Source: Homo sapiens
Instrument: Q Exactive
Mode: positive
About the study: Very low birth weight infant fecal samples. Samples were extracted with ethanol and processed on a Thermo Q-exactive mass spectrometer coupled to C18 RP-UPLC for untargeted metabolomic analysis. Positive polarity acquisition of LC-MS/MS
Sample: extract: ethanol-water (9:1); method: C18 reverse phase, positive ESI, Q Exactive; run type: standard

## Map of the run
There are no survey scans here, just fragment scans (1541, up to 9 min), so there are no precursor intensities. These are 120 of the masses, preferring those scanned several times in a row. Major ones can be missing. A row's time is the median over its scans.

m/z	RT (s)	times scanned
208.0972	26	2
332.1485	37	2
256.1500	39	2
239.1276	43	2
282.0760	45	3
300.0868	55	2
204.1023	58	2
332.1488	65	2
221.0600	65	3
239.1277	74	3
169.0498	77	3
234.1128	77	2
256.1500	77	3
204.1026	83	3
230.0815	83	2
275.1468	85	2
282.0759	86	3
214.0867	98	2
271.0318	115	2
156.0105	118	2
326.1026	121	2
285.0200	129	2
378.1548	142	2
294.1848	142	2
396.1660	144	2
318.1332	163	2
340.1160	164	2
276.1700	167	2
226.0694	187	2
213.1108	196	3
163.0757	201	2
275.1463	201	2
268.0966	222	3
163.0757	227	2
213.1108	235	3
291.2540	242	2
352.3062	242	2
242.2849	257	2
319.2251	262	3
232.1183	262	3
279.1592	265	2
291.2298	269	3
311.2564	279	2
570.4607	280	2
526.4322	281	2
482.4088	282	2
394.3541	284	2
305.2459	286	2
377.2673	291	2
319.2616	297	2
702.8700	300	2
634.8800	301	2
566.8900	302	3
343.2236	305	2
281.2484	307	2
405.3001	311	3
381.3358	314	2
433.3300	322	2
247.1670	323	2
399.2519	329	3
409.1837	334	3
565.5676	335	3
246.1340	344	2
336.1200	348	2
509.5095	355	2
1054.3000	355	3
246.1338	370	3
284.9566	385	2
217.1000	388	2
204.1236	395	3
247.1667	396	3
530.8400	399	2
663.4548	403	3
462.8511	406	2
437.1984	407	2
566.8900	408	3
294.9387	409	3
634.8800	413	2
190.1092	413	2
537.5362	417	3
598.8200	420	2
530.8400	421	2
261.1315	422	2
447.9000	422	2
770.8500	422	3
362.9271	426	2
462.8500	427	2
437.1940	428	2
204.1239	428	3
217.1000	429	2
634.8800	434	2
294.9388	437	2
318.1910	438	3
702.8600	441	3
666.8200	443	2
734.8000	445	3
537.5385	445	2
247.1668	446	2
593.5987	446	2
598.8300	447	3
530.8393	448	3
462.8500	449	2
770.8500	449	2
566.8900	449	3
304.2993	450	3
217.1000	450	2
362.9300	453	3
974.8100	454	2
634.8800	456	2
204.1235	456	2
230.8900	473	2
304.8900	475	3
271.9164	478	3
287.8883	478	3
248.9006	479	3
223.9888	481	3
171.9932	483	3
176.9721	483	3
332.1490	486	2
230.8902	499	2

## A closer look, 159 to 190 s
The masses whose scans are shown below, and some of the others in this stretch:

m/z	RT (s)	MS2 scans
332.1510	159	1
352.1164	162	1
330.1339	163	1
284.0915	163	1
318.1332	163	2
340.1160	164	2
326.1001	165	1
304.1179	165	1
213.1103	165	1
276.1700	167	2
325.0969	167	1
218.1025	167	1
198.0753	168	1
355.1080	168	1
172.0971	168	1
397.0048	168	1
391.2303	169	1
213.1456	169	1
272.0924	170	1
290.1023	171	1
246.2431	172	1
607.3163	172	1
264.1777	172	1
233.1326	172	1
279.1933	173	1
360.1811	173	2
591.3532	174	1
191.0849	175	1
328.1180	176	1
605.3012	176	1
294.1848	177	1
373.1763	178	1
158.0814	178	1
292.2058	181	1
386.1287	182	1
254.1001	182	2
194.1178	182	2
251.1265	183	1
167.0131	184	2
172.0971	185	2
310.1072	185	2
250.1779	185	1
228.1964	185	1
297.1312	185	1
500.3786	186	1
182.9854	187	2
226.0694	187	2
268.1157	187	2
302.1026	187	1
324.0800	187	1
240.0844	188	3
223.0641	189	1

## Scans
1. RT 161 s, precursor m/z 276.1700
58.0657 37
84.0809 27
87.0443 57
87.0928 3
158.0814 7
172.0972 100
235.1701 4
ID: By mass alone: 87.0443 C4H7O2+, 84.0809 C5H10N+, 58.0657 C3H8N+.

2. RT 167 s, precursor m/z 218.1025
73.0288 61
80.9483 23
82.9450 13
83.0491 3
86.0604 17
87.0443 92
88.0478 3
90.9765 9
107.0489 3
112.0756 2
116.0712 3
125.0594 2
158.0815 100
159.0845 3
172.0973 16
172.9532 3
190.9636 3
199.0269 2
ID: Likely formula C9H15NO5 ([M+H]+, ion C9H16NO5+).
Assigned peaks:
  73.0288 = C3H5O2+
  86.0604 = C4H8NO+
  87.0443 = C4H7O2+
  158.0815 = C7H12NO3+ (loss of C2H4O2)
  172.0973 = C8H14NO3+ (loss of CH2O2)

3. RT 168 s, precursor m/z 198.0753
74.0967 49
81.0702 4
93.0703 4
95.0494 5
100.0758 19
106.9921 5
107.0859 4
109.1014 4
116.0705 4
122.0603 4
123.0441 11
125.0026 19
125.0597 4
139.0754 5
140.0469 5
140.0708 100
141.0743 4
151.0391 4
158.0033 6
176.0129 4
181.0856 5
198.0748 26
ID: Likely formula C9H11NO4 ([M+H]+, ion C9H12NO4+).
Assigned peaks:
  95.0494 = C6H7O+
  100.0758 = C5H10NO+ (loss of C4H2O3)
  107.0859 = C8H11+ (loss of CHNO4)
  116.0705 = C5H10NO2+ (loss of C4H2O2)
  123.0441 = C7H7O2+ (loss of C2H5NO2)
  139.0754 = C8H11O2+ (loss of CHNO2)
  140.0708 = C7H10NO2+ (loss of C2H2O2)
  198.0748 = precursor

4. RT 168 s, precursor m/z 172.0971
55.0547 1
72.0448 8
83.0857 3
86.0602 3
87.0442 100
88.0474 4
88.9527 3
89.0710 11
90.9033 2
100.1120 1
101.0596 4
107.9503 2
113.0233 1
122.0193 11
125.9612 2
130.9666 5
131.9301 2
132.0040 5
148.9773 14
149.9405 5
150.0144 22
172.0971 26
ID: Best ion formula, uncertain: C8H14NO3+.
Assigned peaks:
  72.0448 = C3H6NO+
  87.0442 = C4H7O2+ (loss of C4H7NO)
  172.0971 = precursor

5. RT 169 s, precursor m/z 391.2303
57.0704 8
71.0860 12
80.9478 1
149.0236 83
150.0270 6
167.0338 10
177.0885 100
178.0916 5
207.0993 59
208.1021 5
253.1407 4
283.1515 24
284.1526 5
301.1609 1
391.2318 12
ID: [M+H]+ of C15H30N6O6, probably Hexa(methoxymethyl)melamine, COCN(COC)c1nc(N(COC)COC)nc(N(COC)COC)n1. Likely class: Organonitrogen compounds.
Assigned peaks:
  57.0704 = C4H9+
  71.0860 = C5H11+
  149.0236 = C8H5O3+
  253.1407 = C9H21N2O6+
  391.2318 = precursor
Structure candidates for C15H30N6O6 [M+H]+, most likely first:
  Hexa(methoxymethyl)melamine, COCN(COC)c1nc(N(COC)COC)nc(N(COC)COC)n1, p=0.78
  something else, p=0.22

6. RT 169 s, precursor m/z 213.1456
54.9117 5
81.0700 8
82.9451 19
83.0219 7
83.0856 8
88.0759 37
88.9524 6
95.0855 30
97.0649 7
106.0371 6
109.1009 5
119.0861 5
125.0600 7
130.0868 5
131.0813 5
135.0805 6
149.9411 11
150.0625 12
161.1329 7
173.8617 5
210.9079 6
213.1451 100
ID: Composition C10H22NaO3+; not identified further. This ion alone may not settle the call.

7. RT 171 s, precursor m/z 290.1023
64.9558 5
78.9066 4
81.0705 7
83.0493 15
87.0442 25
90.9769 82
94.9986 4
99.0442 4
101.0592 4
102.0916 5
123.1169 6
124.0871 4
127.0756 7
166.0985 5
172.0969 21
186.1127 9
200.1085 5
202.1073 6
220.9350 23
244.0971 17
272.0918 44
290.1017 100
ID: Best ion formula, uncertain: C15H16NO5+.

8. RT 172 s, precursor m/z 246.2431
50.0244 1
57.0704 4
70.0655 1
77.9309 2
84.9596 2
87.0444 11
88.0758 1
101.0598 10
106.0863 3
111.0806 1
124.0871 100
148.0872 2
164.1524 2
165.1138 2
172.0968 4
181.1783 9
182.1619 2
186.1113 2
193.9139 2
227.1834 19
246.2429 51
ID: Composition C14H32NO2+; not identified further.

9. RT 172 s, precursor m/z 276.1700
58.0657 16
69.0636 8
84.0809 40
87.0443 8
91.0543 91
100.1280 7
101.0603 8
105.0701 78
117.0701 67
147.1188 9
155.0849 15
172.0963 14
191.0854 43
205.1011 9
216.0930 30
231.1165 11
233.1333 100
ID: By mass alone: 87.0443 C4H7O2+, 84.0809 C5H10N+, 58.0657 C3H8N+.

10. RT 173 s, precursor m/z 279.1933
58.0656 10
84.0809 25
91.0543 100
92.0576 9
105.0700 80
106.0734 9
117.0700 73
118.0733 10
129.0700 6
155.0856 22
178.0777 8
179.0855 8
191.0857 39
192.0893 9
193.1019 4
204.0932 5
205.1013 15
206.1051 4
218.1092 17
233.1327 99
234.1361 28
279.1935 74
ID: By mass alone: 84.0809 C5H10N+, 58.0656 C3H8N+.

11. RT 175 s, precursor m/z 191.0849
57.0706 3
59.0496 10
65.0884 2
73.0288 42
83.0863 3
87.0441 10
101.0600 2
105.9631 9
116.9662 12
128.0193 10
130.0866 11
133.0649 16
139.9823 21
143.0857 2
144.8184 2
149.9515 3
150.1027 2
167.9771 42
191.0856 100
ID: Best ion formula, uncertain: C15H11+. May be an in-source fragment. Much of the strong signal is not assigned to this ion.

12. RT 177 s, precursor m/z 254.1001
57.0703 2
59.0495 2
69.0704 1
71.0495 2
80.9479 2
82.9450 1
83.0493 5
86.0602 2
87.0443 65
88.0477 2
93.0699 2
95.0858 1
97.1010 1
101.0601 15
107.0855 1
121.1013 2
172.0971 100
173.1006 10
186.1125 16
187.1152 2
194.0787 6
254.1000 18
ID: [M+Na]+ of C10H17NO5; best candidate, uncertain: 2-[acetyl(2-acetyloxyethyl)amino]ethyl acetate, CC(=O)OCCN(CCOC(C)=O)C(C)=O. Likely class: Carboxylic acids and derivatives.
Assigned peaks:
  83.0493 = C5H7O+
  87.0443 = C4H7O2+
  101.0601 = C5H9O2+
  172.0971 = C8H14NO3+ (loss of C2H3NaO2)
  186.1125 = C9H16NO3+ (loss of CHNaO2)
  194.0787 = C8H13NNaO3+ (loss of C2H4O2)
  254.1000 = precursor
Structure candidates for C10H17NO5 [M+Na]+, most likely first:
  2-[acetyl(2-acetyloxyethyl)amino]ethyl acetate, CC(=O)OCCN(CCOC(C)=O)C(C)=O, p=0.64
  something else, p=0.36

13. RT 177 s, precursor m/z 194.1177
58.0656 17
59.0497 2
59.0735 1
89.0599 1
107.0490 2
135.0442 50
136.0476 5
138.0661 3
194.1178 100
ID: Tentatively (4-carboxyphenyl)methyl-trimethylazanium, C[N+](C)(C)Cc1ccc(C(=O)O)cc1 or a related isomer (C11H16NO2, [M]+).
Assigned peaks:
  58.0656 = C3H8N+
  59.0497 = C3H7O+
  135.0442 = C8H7O2+ (loss of C3H9N)
  194.1178 = precursor
Structure candidates for C11H16NO2 [M]+, most likely first:
  (4-carboxyphenyl)methyl-trimethylazanium, C[N+](C)(C)Cc1ccc(C(=O)O)cc1, p=0.40
  (3-carboxyphenyl)methyl-trimethylazanium, C[N+](C)(C)Cc1cccc(C(=O)O)c1, p=0.06
  something else, p=0.54

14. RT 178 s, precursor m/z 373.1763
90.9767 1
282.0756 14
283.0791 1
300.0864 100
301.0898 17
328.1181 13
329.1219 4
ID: Best ion formula, uncertain: C20H25N2O5+. This ion alone may not settle the call.
Assigned peaks:
  300.0864 = C16H14NO5+ (loss of C4H11N)
  328.1181 = C18H18NO5+ (loss of C2H7N)

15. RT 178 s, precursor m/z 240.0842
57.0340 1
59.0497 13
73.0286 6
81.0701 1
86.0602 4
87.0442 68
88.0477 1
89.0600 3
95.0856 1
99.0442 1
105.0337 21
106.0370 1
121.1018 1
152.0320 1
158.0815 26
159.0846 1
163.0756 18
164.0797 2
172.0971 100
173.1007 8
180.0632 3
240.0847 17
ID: Likely formula C9H15NO5 ([M+Na]+, ion C9H15NNaO5+). This ion alone may not settle the call.
Assigned peaks:
  59.0497 = C3H7O+
  73.0286 = C3H5O2+
  86.0602 = C4H8NO+
  87.0442 = C4H7O2+
  105.0337 = C7H5O+
  158.0815 = C7H12NO3+ (loss of C2H3NaO2)
  172.0971 = C8H14NO3+ (loss of CHNaO2)
  240.0847 = precursor

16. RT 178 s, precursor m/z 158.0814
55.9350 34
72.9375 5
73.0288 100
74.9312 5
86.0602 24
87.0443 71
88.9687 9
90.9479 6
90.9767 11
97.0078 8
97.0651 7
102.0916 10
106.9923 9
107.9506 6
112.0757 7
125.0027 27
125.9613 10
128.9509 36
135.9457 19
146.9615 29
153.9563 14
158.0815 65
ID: Best ion formula, uncertain: C7H12NO3+.
Assigned peaks:
  73.0288 = C3H5O2+ (loss of C4H7NO)
  86.0602 = C4H8NO+ (loss of C3H4O2)
  87.0443 = C4H7O2+ (loss of C3H5NO)
  97.0651 = C6H9O+ (loss of CH3NO2)
  102.0916 = C5H12NO+ (loss of C2O2)
  112.0757 = C6H10NO+ (loss of CH2O2)
  158.0815 = precursor

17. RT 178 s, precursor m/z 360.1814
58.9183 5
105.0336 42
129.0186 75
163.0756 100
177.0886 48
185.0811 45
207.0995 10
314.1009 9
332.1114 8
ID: Likely formula C20H22O5 ([M+NH4]+, ion C20H26NO5+).
Assigned peaks:
  105.0336 = C7H5O+
  129.0186 = C5H5O4+
  163.0756 = C10H11O2+
  185.0811 = C9H13O4+

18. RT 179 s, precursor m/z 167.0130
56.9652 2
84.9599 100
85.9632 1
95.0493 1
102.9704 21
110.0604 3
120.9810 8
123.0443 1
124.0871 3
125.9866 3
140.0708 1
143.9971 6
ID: Reads as inorganic or metal-containing ion.

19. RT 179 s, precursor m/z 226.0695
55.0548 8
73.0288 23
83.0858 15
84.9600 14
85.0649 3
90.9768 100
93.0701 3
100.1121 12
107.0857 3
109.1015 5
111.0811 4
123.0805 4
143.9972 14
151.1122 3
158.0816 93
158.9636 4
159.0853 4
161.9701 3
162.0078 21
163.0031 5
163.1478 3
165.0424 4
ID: By mass alone: 83.0858 C6H11+, 73.0288 C3H5O2+, 55.0548 C4H7+.

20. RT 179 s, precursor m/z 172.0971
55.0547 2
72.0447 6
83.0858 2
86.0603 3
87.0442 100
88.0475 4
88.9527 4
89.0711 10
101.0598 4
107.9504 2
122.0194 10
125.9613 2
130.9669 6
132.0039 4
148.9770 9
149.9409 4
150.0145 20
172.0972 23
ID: Best ion formula, uncertain: C8H14NO3+.
Assigned peaks:
  72.0447 = C3H6NO+
  87.0442 = C4H7O2+ (loss of C4H7NO)
  172.0972 = precursor

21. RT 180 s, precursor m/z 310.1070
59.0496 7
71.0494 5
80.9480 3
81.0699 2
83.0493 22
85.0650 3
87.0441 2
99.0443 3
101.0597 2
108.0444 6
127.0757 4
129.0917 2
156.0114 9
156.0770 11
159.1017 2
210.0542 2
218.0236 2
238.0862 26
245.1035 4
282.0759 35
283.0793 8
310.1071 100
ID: Best ion formula, uncertain: C18H16NO4+.
Assigned peaks:
  59.0496 = C3H7O+
  71.0494 = C4H7O+
  81.0699 = C6H9+
  83.0493 = C5H7O+
  85.0650 = C5H9O+
  87.0441 = C4H7O2+
  99.0443 = C5H7O2+
  101.0597 = C5H9O2+
  108.0444 = C6H6NO+
  210.0542 = C13H8NO2+
  238.0862 = C15H12NO2+ (loss of C3H4O2)
  282.0759 = C16H12NO4+ (loss of C2H4)
  310.1071 = precursor
Structure candidates for C18H15NO4 [M+H]+, most likely first:
  ethyl 4-(1,3-dioxo-4H-isoquinolin-2-yl)benzoate, CCOC(=O)c1ccc(N2C(=O)Cc3ccccc3C2=O)cc1, p=0.07
  ethyl 4-[(2-oxochromen-4-yl)amino]benzoate, CCOC(=O)c1ccc(Nc2cc(=O)oc3ccccc23)cc1, p=0.03
  something else, p=0.90

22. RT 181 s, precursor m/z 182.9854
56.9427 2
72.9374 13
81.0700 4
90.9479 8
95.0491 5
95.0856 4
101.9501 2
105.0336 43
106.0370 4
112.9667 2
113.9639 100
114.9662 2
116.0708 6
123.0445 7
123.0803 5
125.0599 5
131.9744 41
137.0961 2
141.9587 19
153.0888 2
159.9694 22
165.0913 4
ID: Reads as inorganic or metal-containing ion.

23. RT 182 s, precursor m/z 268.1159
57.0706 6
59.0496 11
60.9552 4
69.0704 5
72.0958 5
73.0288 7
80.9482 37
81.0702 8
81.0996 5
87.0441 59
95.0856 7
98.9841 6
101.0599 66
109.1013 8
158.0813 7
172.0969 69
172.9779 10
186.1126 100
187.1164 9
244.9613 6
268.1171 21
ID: By mass alone: 87.0441 C4H7O2+, 73.0288 C3H5O2+, 69.0704 C5H9+, 59.0496 C3H7O+, 57.0706 C4H9+.

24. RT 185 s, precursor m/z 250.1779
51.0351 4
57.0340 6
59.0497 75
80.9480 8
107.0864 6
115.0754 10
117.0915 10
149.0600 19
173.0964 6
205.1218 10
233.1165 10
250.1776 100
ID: Best ion formula, uncertain: C15H24NO2+. A better scan would help confirm this.
Assigned peaks:
  57.0340 = C3H5O+
  59.0497 = C3H7O+
  107.0864 = C8H11+
  115.0754 = C6H11O2+
  117.0915 = C6H13O2+
  149.0600 = C9H9O2+
  173.0964 = C12H13O+
  205.1218 = C13H17O2+ (loss of C2H7N)
  250.1776 = precursor

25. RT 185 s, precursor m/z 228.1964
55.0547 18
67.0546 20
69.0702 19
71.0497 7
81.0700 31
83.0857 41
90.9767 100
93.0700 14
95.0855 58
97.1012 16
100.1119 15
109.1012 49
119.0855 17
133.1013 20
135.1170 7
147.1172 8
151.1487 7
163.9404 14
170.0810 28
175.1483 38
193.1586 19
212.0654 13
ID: Composition C13H26NO2+; not identified further.
Assigned peaks:
  55.0547 = C4H7+
  67.0546 = C5H7+
  69.0702 = C5H9+
  71.0497 = C4H7O+
  81.0700 = C6H9+
  83.0857 = C6H11+
  93.0700 = C7H9+
  95.0855 = C7H11+
  97.1012 = C7H13+
  100.1119 = C6H14N+
  109.1012 = C8H13+
  119.0855 = C9H11+
  133.1013 = C10H13+
  135.1170 = C10H15+
  147.1172 = C11H15+
  151.1487 = C11H19+ (loss of C2H7NO2)
  175.1483 = C13H19+ (loss of 2 H2O + NH3)
  193.1586 = C13H21O+ (loss of H2O + NH3)

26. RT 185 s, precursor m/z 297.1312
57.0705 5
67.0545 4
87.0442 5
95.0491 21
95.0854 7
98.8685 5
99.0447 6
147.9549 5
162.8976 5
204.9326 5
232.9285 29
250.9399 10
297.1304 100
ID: Best ion formula, uncertain: C15H21O6+. A better scan would help confirm this.

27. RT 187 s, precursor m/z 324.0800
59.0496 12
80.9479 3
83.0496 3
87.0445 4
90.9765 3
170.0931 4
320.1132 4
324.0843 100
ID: By mass alone: 87.0445 C4H7O2+, 59.0496 C3H7O+.

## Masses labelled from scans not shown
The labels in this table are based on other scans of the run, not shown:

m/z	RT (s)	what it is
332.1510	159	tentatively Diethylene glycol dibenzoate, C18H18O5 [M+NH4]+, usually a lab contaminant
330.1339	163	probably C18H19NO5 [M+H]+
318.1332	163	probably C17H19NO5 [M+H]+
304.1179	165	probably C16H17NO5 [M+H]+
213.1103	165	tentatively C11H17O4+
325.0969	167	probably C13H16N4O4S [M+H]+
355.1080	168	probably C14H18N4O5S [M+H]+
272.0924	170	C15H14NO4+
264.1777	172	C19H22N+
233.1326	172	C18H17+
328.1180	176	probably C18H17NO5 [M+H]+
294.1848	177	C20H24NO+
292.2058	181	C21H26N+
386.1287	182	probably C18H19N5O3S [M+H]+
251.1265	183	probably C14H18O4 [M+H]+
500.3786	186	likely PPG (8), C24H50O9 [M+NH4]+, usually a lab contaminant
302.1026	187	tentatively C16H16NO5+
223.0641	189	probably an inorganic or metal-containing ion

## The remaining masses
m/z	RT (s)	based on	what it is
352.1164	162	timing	probably [M+Na]+ of the molecule that gives 330.1339 (C18H19NO5)
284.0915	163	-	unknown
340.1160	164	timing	probably [M+Na]+ of the molecule that gives 318.1332 (C17H19NO5)
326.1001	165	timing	probably [M+Na]+ of the molecule that gives 304.1179 (C16H17NO5)
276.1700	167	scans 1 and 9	unknown
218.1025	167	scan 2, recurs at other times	probably C9H15NO5 [M+H]+ (perhaps background, or a peak's tail)
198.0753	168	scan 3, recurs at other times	probably C9H11NO4 [M+H]+ (perhaps background, or a peak's tail)
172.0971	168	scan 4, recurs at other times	tentatively C8H14NO3+ (perhaps background, or a peak's tail)
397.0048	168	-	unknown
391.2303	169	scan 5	likely Hexa(methoxymethyl)melamine, C15H30N6O6 [M+H]+, usually a lab contaminant
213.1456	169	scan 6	probably C10H22NaO3+
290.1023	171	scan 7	tentatively C15H16NO5+
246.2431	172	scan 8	probably C14H32NO2+
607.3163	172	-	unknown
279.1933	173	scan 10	unknown
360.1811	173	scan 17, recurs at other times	probably C20H22O5 [M+NH4]+ (perhaps background, or a peak's tail)
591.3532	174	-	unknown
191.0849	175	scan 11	tentatively C15H11+ (the spectrum may be mixed)
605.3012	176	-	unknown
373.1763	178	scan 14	tentatively C20H25N2O5+
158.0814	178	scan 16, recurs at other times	tentatively C7H12NO3+ (perhaps background, or a peak's tail)
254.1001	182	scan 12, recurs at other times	tentatively 2-[acetyl(2-acetyloxyethyl)amino]ethyl acetate, C10H17NO5 [M+Na]+, usually a lab contaminant (perhaps background, or a peak's tail)
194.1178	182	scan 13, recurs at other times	tentatively (4-carboxyphenyl)methyl-trimethylazanium or an isomer, C11H16NO2 [M]+, usually a lab contaminant (perhaps background, or a peak's tail)
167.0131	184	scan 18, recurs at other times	probably an inorganic or metal-containing ion (perhaps background, or a peak's tail)
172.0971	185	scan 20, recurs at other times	tentatively C8H14NO3+ (perhaps background, or a peak's tail)
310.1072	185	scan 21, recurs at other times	tentatively C18H16NO4+ (perhaps background, or a peak's tail)
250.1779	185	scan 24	tentatively C15H24NO2+
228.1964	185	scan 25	C13H26NO2+
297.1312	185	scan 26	tentatively C15H21O6+
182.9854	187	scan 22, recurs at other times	probably an inorganic or metal-containing ion (perhaps background, or a peak's tail)
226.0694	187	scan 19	unknown
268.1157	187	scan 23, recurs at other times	unknown (perhaps background, or a peak's tail)
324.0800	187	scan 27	unknown
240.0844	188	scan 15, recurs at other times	probably C9H15NO5 [M+Na]+ (perhaps background, or a peak's tail)

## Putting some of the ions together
- At 163 s, 2 masses probably come from one molecule, C18H19NO5: 330.1339 [M+H]+ and 352.1164 [M+Na]+.
- At 163 s, 2 masses probably come from one molecule, C17H19NO5: 318.1332 [M+H]+ and 340.1160 [M+Na]+.
- At 165 s, 2 masses probably come from one molecule, C16H17NO5: 304.1179 [M+H]+ and 326.1001 [M+Na]+.